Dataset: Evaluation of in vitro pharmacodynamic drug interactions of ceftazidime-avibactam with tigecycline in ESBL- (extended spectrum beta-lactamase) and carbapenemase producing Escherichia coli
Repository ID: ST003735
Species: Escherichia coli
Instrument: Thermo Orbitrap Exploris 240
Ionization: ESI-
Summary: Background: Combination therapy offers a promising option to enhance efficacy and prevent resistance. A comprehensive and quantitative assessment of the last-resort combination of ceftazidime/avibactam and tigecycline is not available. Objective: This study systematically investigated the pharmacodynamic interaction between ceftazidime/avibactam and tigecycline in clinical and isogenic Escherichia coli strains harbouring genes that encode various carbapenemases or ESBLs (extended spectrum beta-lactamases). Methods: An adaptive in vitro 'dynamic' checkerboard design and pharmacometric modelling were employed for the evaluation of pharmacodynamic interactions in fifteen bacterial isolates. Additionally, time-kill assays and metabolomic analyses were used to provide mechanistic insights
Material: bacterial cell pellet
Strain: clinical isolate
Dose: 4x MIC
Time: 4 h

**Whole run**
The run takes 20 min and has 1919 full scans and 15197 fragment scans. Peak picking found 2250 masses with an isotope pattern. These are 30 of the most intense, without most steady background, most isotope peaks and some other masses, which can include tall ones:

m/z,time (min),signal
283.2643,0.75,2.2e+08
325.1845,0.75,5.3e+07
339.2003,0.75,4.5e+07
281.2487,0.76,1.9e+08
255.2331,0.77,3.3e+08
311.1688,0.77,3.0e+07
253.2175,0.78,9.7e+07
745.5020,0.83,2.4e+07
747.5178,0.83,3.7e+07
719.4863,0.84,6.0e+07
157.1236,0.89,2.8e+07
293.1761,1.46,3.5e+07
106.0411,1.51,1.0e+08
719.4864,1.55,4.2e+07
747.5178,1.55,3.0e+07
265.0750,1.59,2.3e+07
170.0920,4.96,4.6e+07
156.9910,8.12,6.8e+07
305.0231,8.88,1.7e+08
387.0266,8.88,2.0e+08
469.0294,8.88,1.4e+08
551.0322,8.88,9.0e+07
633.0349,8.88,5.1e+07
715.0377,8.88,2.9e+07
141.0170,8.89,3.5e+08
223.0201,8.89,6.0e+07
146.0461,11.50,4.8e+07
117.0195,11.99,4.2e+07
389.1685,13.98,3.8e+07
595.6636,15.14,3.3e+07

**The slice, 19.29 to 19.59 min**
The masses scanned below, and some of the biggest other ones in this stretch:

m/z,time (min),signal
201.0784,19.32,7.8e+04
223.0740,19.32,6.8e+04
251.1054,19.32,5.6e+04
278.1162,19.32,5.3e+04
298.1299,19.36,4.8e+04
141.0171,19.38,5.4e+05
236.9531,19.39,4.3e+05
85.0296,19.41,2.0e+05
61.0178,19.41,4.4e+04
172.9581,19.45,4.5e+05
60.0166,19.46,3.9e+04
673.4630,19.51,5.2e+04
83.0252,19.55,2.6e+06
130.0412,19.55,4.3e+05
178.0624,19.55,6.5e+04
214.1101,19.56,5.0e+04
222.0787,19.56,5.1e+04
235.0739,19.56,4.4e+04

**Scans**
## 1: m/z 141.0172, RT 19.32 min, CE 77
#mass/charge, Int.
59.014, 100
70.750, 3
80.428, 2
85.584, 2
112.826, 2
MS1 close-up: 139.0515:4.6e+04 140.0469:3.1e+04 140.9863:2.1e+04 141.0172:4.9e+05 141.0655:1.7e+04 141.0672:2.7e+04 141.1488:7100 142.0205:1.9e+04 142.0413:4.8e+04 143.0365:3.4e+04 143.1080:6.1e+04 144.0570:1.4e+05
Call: Ion formula probably C4H6NaO4-. This ion alone may not settle the call. Confidence 0.86.
Assigned peaks: 59.014: C2H3O2-

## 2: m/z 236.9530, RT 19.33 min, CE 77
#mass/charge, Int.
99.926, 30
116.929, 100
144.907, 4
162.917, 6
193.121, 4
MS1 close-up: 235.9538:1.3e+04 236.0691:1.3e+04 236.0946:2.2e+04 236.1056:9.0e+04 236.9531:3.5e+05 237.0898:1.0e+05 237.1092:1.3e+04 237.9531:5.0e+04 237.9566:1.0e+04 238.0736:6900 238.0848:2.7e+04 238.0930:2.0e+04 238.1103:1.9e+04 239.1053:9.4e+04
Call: Likely metal adduct ion. Confidence 0.53.

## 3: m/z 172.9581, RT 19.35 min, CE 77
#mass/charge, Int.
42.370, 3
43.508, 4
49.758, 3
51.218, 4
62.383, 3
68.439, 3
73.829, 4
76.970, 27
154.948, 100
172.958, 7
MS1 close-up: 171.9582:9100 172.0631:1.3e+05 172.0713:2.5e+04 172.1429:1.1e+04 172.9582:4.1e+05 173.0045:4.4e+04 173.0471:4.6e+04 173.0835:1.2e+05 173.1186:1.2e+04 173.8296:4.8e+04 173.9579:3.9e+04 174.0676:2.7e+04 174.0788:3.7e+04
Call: Ion formula probably C2H5O5S2-. This scan alone may not settle the call. Confidence 0.84.
Assigned peaks: 76.970: CHO2S-; 154.948: C2H3O4S2-; 172.958: C2H5O5S2- precursor

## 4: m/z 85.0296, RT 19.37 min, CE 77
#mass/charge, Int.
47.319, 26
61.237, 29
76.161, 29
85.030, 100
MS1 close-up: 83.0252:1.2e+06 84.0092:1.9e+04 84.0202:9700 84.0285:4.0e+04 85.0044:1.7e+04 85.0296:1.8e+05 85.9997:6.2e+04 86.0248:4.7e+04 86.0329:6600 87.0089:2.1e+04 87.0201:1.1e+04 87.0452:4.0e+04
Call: Ion formula probably C4H5O2-. This scan alone may not settle the call.

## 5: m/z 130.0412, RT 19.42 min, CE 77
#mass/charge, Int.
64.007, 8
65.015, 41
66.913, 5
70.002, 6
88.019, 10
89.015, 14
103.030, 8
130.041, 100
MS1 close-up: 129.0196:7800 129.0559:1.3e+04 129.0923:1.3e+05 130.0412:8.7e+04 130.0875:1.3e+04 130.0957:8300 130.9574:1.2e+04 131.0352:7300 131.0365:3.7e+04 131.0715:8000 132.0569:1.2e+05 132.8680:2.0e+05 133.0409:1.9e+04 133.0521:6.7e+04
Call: The ion is C7H4N3-. Confidence 1.00.
Assigned peaks: 64.007: C3N2-•; 65.015: C3HN2-; 130.041: C7H4N3- precursor

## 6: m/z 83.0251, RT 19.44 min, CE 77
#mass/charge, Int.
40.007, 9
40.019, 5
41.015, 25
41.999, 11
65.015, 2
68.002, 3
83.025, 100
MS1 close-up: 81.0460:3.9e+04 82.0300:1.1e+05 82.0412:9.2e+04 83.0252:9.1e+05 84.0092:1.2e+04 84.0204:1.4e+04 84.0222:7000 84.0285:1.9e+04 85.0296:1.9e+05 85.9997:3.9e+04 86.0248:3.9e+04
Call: C3H3N2O-; most likely C3H4N2O as [M-H]-. No structure assigned. Confidence 0.98.
Assigned peaks: 40.019: C2H2N-; 41.999: CNO-; 65.015: C3HN2-; 68.002: C2N2O-•; 83.025: C3H3N2O- precursor
Ranked candidates for C3H4N2O [M-H]-: N-cyanoacetamide, CC(=O)NC#N 31%; none of these 69%

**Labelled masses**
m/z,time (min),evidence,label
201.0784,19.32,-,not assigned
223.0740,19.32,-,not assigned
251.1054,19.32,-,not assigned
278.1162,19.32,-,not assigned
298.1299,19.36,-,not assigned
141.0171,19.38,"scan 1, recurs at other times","tentatively C4H6NaO4- (perhaps background, or a peak's tail)"
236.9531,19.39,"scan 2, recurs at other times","probably a metal adduct ion (perhaps background, or a peak's tail)"
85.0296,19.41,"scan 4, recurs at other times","tentatively C4H5O2- (perhaps background, or a peak's tail)"
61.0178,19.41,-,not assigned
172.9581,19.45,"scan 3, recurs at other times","tentatively C2H5O5S2- (perhaps background, or a peak's tail)"
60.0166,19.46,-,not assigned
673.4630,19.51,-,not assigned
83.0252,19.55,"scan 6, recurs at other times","probably C3H4N2O [M-H]- (perhaps background, or a peak's tail)"
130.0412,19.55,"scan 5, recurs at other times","C7H4N3- (perhaps background, or a peak's tail)"
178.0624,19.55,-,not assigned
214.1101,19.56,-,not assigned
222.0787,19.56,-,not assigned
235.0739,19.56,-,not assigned